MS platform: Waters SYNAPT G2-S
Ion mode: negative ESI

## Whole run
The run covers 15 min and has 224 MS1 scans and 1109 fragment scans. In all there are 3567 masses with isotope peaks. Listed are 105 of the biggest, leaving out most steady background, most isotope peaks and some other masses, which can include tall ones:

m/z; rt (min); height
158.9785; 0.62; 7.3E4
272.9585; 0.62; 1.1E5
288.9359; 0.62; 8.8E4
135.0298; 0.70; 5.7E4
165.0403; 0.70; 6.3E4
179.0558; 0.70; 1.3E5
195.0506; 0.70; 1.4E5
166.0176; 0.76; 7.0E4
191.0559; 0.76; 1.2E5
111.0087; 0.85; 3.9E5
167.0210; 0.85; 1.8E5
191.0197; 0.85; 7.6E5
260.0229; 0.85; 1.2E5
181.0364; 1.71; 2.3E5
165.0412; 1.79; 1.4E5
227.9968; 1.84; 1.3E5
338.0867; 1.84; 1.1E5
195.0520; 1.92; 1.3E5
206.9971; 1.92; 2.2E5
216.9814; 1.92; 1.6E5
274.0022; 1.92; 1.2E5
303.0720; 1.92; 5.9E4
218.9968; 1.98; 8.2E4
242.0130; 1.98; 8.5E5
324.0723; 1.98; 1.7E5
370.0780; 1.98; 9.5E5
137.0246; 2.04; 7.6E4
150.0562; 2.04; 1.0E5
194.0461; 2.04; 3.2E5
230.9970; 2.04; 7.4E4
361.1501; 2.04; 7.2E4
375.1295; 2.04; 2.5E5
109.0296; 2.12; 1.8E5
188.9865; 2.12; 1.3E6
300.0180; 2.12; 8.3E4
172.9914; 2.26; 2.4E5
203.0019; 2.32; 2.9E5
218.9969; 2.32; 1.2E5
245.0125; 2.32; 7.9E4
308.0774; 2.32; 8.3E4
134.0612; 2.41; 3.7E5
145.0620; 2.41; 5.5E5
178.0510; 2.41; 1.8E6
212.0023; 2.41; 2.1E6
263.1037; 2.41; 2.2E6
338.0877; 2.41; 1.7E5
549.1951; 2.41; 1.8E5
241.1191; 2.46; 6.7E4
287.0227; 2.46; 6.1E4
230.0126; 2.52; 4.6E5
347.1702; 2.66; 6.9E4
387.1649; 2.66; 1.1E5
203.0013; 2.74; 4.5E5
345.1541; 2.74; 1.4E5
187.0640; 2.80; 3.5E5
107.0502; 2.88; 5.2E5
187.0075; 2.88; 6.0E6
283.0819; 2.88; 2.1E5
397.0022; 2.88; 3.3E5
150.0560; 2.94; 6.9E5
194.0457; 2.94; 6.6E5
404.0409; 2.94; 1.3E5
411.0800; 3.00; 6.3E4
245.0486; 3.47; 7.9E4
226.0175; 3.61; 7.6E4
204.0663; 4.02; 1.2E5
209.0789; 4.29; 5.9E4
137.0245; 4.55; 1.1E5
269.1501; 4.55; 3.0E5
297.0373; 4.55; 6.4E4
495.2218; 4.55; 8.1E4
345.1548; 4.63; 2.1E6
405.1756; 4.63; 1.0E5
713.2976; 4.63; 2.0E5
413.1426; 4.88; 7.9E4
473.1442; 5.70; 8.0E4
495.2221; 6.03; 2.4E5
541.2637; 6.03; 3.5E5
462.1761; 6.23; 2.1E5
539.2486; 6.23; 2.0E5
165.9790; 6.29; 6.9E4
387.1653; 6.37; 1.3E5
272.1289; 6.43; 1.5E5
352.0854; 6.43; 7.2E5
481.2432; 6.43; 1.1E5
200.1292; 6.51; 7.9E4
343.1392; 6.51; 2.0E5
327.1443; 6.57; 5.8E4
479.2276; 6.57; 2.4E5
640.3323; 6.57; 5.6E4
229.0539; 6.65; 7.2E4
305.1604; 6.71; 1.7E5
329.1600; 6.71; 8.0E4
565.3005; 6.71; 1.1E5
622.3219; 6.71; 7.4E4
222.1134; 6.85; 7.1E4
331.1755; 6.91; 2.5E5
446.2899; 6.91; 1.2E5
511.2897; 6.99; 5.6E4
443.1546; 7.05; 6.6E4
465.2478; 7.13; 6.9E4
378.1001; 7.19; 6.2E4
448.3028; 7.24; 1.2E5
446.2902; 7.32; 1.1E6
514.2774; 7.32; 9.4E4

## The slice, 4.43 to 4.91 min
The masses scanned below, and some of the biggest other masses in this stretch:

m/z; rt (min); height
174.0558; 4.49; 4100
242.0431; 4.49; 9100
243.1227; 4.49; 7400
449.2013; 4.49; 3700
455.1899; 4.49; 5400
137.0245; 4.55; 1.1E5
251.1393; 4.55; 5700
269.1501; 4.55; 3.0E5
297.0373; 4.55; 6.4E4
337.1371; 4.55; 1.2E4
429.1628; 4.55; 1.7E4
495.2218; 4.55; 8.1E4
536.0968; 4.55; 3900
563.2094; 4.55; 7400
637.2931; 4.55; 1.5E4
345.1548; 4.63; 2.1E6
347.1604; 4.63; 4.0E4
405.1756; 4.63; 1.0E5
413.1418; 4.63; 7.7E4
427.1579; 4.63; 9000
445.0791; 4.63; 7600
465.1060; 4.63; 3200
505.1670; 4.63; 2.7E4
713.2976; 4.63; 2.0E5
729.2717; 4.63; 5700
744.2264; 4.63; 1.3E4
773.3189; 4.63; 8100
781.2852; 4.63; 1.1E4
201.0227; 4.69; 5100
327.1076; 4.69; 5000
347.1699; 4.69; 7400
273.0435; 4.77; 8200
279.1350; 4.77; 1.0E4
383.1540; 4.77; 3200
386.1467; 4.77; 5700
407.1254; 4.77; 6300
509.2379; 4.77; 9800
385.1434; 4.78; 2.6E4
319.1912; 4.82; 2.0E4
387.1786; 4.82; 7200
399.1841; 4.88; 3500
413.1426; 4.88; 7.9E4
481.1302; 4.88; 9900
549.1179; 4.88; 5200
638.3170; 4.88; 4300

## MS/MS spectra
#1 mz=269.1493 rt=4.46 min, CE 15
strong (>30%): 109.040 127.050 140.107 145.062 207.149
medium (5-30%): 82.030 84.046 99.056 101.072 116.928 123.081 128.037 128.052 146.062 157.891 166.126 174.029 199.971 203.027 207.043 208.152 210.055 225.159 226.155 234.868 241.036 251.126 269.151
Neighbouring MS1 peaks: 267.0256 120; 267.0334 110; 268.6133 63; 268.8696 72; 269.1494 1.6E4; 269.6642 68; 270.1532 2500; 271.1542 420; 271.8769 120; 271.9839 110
C13H21N2O4-; most likely C13H22N2O4 as [M-H]-. No structure assigned.
Annotated peaks:
- 82.030 = C4H4NO-
- 84.046 = C4H6NO-
- 99.056 = C4H7N2O-
- 101.072 = C4H9N2O-
- 109.040 = C5H5N2O-
- 123.081 = C8H11O-
- 127.050 = C5H7N2O2-
- 140.107 = C8H14NO-
- 145.062 = C5H9N2O3-
- 146.062 = C9H8NO-
- 207.149 = C12H19N2O- (CH2O3 lost)
- 269.151 = precursor

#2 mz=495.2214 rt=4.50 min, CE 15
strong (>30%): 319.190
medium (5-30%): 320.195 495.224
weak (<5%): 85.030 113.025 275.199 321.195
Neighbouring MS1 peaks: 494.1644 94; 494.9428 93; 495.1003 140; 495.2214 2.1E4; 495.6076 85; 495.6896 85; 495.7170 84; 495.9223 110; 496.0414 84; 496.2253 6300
C25H35O10-; most likely C25H36O10 as [M-H]-. No structure assigned.
Annotated peaks:
- 85.030 = C4H5O2-
- 319.190 = C19H27O4-
- 495.224 = precursor

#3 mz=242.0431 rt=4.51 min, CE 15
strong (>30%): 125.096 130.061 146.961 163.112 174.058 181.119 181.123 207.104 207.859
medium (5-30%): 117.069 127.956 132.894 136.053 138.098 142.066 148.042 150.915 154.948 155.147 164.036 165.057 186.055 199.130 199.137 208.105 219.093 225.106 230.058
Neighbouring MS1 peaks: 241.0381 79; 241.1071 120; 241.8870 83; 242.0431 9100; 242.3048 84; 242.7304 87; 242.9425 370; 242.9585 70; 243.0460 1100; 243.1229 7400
Best ion formula, uncertain: C11H9NNaO4-. Another ion of the same compound would help confirm this. Much of the strong signal is not assigned to this ion.

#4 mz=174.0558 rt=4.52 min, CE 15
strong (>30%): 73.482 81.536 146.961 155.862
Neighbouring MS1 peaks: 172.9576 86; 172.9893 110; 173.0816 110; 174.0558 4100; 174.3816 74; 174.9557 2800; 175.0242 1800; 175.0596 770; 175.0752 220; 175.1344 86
Composition C10H8NO2-; not identified further. This scan alone may not settle the call. Much of the strong signal is not assigned to this ion.

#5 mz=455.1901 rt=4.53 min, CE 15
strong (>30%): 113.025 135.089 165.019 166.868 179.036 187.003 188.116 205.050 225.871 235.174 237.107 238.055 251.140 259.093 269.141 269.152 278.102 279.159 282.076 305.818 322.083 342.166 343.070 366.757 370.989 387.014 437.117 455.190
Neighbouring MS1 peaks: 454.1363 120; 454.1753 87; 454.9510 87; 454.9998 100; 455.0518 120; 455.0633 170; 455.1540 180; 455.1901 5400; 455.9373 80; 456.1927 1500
Best ion formula, uncertain: C22H31O10-. This scan alone may not settle the call.
Annotated peaks:
- 113.025 = C5H5O3-
- 165.019 = C8H5O4-
- 179.036 = C9H7O4-
- 205.050 = C11H9O4-
- 269.141 = C14H21O5-
- 279.159 = C16H23O4-
- 343.070 = C14H15O10-
- 455.190 = precursor

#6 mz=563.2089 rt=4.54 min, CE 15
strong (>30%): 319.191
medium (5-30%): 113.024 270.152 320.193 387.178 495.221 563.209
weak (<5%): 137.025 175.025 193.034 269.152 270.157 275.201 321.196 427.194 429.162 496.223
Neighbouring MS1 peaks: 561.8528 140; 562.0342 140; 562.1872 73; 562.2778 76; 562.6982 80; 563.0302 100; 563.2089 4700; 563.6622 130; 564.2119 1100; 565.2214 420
Elutes with scan 2, and together they fit one molecule, C25H36O10, as [M-H]- there and [M-H+HCOONa]- here. So this ion is probably C26H36NaO12-.
Annotated peaks:
- 113.024 = C5H5O3-
- 387.178 = C20H28NaO6-
- 563.209 = precursor

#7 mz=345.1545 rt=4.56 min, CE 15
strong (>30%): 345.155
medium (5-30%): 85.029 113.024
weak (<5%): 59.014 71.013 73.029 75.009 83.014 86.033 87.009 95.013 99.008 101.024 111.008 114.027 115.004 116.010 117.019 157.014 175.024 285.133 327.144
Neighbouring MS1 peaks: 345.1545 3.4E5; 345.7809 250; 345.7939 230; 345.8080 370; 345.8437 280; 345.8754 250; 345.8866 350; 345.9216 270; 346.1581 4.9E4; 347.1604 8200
Composition C16H25O8-; not identified further.
Annotated peaks:
- 59.014 = C2H3O2-
- 71.013 = C3H3O2-
- 73.029 = C3H5O2-
- 75.009 = C2H3O3-
- 85.029 = C4H5O2-
- 87.009 = C3H3O3-
- 95.013 = C5H3O2-
- 99.008 = C4H3O3-
- 113.024 = C5H5O3-
- 115.004 = C4H3O4-
- 117.019 = C4H5O4-
- 157.014 = C6H5O5-
- 285.133 = C14H21O6- (C2H4O2 lost)
- 327.144 = C16H23O7- (H2O lost)
- 345.155 = precursor

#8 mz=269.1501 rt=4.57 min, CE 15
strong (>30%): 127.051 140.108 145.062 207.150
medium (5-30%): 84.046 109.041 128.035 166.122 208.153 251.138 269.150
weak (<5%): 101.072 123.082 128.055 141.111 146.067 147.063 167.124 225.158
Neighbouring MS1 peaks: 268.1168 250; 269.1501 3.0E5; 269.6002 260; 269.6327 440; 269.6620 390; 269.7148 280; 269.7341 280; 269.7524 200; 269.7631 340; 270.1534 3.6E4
Composition C13H21N2O4-; not identified further.
Annotated peaks:
- 84.046 = C4H6NO-
- 109.041 = C5H5N2O-
- 127.051 = C5H7N2O2-
- 128.035 = C5H6NO3-
- 140.108 = C8H14NO-
- 145.062 = C5H9N2O3-
- 166.122 = C10H16NO-
- 207.150 = C12H19N2O- (CH2O3 lost)
- 269.150 = precursor

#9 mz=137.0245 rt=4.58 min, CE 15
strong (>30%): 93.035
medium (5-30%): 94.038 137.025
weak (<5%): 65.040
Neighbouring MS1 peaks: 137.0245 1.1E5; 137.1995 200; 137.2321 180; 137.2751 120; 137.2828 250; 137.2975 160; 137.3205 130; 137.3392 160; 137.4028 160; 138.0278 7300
C7H5O3-; most likely C7H6O3 as [M-H]-. No structure assigned.
Annotated peaks:
- 65.040 = C5H5- (C2O3 lost)
- 93.035 = C6H5O- (CO2 lost)
- 137.025 = precursor
Candidates for C7H6O3 [M-H]-, with the chance of each:
- Salicylic acid, O=C(O)c1ccccc1O (43%)
- 4-oxocyclohexa-2,5-diene-1-carboxylic acid, O=C1C=CC(C(=O)O)C=C1 (12%)
- O=C(O)C1=CC(=CO)C=C1 (8%)
- 3-hydroxybenzoic acid, O=C(O)c1cccc(O)c1 (7%)
- none of these (30%)

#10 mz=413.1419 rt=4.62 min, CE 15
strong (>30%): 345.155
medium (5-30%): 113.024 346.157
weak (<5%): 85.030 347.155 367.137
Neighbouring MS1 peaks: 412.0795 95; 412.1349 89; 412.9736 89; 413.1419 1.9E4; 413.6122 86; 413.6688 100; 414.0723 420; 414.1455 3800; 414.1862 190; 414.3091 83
Comes out with scan 7, and together they fit one molecule, C16H26O8, as [M-H]- there and [M-H+HCOONa]- here. The ion is then C17H26NaO10-.
Annotated peaks:
- 113.024 = C5H5O3-

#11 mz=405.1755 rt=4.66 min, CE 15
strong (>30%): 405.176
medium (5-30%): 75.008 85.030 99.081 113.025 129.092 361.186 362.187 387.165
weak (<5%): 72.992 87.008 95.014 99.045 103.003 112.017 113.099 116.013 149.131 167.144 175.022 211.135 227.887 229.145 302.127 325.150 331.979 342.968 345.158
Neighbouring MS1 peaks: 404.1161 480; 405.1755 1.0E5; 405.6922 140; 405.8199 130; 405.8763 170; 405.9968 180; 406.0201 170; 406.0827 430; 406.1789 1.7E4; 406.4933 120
Best ion formula, uncertain: C18H29O10-.
Annotated peaks:
- 72.992 = C2HO3-
- 75.008 = C2H3O3-
- 85.030 = C4H5O2-
- 87.008 = C3H3O3-
- 95.014 = C5H3O2-
- 99.045 = C5H7O2-
- 99.081 = C6H11O-
- 103.003 = C3H3O4-
- 113.025 = C5H5O3-
- 129.092 = C7H13O2-
- 167.144 = C11H19O-
- 211.135 = C12H19O3-
- 229.145 = C12H21O4-
- 325.150 = C13H25O9- (C5H4O lost)
- 345.158 = C16H25O8- (C2H4O2 lost)
- 361.186 = C17H29O8- (CO2 lost)
- 387.165 = C18H27O9- (H2O lost)
- 405.176 = precursor

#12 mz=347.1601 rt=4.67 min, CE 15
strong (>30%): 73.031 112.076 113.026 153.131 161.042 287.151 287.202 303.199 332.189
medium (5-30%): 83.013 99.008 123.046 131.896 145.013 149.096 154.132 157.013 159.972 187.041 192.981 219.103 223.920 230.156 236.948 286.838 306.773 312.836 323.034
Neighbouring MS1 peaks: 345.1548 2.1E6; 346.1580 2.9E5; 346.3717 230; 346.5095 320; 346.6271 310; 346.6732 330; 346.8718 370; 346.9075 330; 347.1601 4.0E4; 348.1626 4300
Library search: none. No confident formula.

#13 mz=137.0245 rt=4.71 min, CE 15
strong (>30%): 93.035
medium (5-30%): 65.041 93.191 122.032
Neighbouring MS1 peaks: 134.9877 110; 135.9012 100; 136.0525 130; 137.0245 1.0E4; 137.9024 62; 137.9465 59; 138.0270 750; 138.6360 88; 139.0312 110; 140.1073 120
C7H5O3-; most likely C7H6O3 as [M-H]-. No structure assigned.
Annotated peaks:
- 65.041 = C5H5- (C2O3 lost)
- 93.035 = C6H5O- (CO2 lost)
Candidates for C7H6O3 [M-H]-, with the chance of each:
- Salicylic acid, O=C(O)c1ccccc1O (32%)
- 4-oxocyclohexa-1,5-diene-1-carboxylic acid, O=C1C=CC(C(=O)O)=CC1 (12%)
- 4-Hydroxybenzoic acid, O=C(O)c1ccc(O)cc1 (10%)
- none of these (46%)

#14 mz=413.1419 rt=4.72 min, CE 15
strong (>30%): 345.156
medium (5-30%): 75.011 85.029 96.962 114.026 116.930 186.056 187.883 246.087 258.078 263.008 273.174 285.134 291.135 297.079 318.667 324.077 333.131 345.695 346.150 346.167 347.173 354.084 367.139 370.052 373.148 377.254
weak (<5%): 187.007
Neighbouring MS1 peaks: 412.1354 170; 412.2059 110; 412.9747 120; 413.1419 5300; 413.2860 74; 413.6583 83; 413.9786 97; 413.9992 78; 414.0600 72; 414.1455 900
Elutes with scan 7, and together they fit one molecule, C16H26O8, as [M-H]- there and [M-H+HCOONa]- here. So this ion is probably C17H26NaO10-.
Annotated peaks:
- 85.029 = C4H5O2-
- 297.079 = C8H18NaO10-
- 333.131 = C16H22NaO6- (CH4O4 lost)
- 367.139 = C16H24NaO8- (CH2O2 lost)

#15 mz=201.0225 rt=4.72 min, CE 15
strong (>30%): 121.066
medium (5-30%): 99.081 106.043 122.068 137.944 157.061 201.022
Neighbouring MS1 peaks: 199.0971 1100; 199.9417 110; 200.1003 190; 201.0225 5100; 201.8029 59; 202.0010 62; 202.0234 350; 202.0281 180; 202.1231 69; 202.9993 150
C8H9O4S-; most likely C8H10O4S as [M-H]-. No structure assigned.
Annotated peaks:
- 121.066 = C8H9O- (SO3 lost)
- 201.022 = precursor
Candidates for C8H10O4S [M-H]-, with the chance of each:
- 3-ethylphenyl sulfate, CCc1cccc(OS(=O)(=O)O)c1 (15%)
- 4-ethylphenyl hydrogen sulfate, CCc1ccc(OS(=O)(=O)O)cc1 (10%)
- none of these (75%)

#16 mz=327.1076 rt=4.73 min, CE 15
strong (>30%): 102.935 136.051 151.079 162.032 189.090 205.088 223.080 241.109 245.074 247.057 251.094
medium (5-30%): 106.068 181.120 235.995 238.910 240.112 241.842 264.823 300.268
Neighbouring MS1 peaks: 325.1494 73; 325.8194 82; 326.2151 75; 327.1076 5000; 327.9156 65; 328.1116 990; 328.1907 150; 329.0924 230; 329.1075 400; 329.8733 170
Best ion formula, uncertain: C15H19O8-. This scan alone may not settle the call. Much of the strong signal is not assigned to this ion.

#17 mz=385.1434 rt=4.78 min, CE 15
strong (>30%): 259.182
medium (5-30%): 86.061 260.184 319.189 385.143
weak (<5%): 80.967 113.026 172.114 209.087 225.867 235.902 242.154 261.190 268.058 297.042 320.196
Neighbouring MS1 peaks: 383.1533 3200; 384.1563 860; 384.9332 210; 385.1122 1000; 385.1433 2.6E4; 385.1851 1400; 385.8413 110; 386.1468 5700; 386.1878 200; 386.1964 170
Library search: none. Formula candidates: C17H25N2O6S- 0.14.

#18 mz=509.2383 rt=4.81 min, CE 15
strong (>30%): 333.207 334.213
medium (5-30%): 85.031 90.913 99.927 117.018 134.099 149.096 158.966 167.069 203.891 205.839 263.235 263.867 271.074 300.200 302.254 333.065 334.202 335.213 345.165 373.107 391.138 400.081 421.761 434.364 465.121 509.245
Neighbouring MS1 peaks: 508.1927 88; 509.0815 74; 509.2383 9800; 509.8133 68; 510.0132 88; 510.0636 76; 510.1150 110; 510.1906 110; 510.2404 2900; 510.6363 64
Best ion formula, uncertain: C26H37O10-.
Annotated peaks:
- 117.018 = C4H5O4-
- 149.096 = C10H13O-
- 333.207 = C20H29O4-
- 391.138 = C20H23O8-
- 509.245 = precursor

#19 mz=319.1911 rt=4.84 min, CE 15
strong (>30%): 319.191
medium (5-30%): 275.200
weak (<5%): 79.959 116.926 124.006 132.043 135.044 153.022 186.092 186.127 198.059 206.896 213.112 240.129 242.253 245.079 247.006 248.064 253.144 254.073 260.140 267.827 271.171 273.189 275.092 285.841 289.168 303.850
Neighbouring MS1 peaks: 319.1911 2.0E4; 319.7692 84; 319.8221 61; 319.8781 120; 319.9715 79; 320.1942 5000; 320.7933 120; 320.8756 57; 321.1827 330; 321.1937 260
C19H27O4-; most likely C19H28O4 as [M-H]-. No structure assigned.

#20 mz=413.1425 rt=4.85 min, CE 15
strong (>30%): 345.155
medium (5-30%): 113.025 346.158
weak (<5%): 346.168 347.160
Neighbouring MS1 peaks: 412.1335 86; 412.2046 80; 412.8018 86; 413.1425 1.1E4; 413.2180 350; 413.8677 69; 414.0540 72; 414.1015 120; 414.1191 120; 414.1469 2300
Composition C17H26NaO10-; not identified further. Another ion of the same compound would help confirm this.
Annotated peaks:
- 113.025 = C5H5O3-

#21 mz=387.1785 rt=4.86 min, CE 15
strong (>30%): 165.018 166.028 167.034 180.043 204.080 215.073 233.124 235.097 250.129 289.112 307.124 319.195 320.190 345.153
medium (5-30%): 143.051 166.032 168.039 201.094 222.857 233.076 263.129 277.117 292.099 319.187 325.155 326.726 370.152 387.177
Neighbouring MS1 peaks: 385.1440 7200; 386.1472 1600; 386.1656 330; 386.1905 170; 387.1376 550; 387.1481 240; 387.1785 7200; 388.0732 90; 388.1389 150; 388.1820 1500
Appears at about the same time as scan 19, and together they fit one molecule, C19H28O4, as [M-H]- there and [M-H+HCOONa]- here. The ion is then C20H28NaO6-.

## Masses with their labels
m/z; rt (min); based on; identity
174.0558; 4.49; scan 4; probably C10H8NO2- (the spectrum may be mixed)
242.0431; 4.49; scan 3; tentatively C11H9NNaO4- (the spectrum may be mixed)
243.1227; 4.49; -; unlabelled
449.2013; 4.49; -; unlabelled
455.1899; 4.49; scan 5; tentatively C22H31O10-
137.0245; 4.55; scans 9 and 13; probably C7H6O3 [M-H]-
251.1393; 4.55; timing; probably [M-H-H2O]- of the molecule that gives 269.1501 (C13H22N2O4)
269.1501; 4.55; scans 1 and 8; probably C13H22N2O4 [M-H]-
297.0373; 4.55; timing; probably [2M+Na-2H]- of the molecule that gives 137.0245 (C7H6O3)
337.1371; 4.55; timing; probably [M-H+HCOONa]- of the molecule that gives 269.1501 (C13H22N2O4)
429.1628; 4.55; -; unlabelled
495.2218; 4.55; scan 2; probably C25H36O10 [M-H]-
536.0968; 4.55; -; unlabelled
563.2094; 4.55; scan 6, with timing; probably [M-H+HCOONa]- of the molecule that gives 495.2218 (C25H36O10)
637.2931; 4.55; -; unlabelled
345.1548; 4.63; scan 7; C16H25O8-, which with 413.1418, 427.1579 and 713.2976 fits [M-H]- of C16H26O8
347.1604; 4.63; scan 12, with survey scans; probably an isotope peak of 345.1548
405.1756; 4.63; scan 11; tentatively C18H29O10-
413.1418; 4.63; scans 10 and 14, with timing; probably [M-H+HCOONa]- of the molecule that gives 345.1548 (C16H26O8)
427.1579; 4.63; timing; probably [M-H+CH3COONa]- of the molecule that gives 345.1548 (C16H26O8)
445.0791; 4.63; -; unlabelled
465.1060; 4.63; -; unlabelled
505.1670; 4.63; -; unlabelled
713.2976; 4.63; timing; probably [2M+Na-2H]- of the molecule that gives 345.1548 (C16H26O8)
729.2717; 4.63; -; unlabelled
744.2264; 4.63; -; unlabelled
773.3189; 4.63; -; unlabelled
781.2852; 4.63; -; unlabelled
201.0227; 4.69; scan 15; probably C8H10O4S [M-H]-
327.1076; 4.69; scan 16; tentatively C15H19O8- (the spectrum may be mixed)
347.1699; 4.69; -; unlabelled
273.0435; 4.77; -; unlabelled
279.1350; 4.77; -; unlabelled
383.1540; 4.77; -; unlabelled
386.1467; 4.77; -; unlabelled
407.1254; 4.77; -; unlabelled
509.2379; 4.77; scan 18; tentatively C26H37O10-
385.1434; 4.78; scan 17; unlabelled
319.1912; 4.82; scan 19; probably C19H28O4 [M-H]-
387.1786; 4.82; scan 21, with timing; probably [M-H+HCOONa]- of the molecule that gives 319.1912 (C19H28O4)
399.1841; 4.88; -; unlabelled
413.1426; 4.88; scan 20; probably C17H26NaO10-
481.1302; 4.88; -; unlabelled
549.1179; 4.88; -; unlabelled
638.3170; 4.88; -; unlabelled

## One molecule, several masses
- At 4.55 min, 3 masses probably come from one molecule, C13H22N2O4: 269.1501 [M-H]-, 337.1371 [M-H+HCOONa]- and 251.1393 [M-H-H2O]-.
- At 4.55 min, 2 masses probably come from one molecule, C7H6O3: 137.0245 [M-H]- and 297.0373 [2M+Na-2H]-.
- At 4.55 min, 2 masses probably come from one molecule, C25H36O10: 495.2218 [M-H]- and 563.2094 [M-H+HCOONa]-.
- At 4.63 min, 4 masses probably come from one molecule, C16H26O8: 345.1548 [M-H]-, 413.1418 [M-H+HCOONa]-, 427.1579 [M-H+CH3COONa]- and 713.2976 [2M+Na-2H]-.
- At 4.82 min, 2 masses probably come from one molecule, C19H28O4: 319.1912 [M-H]- and 387.1786 [M-H+HCOONa]-.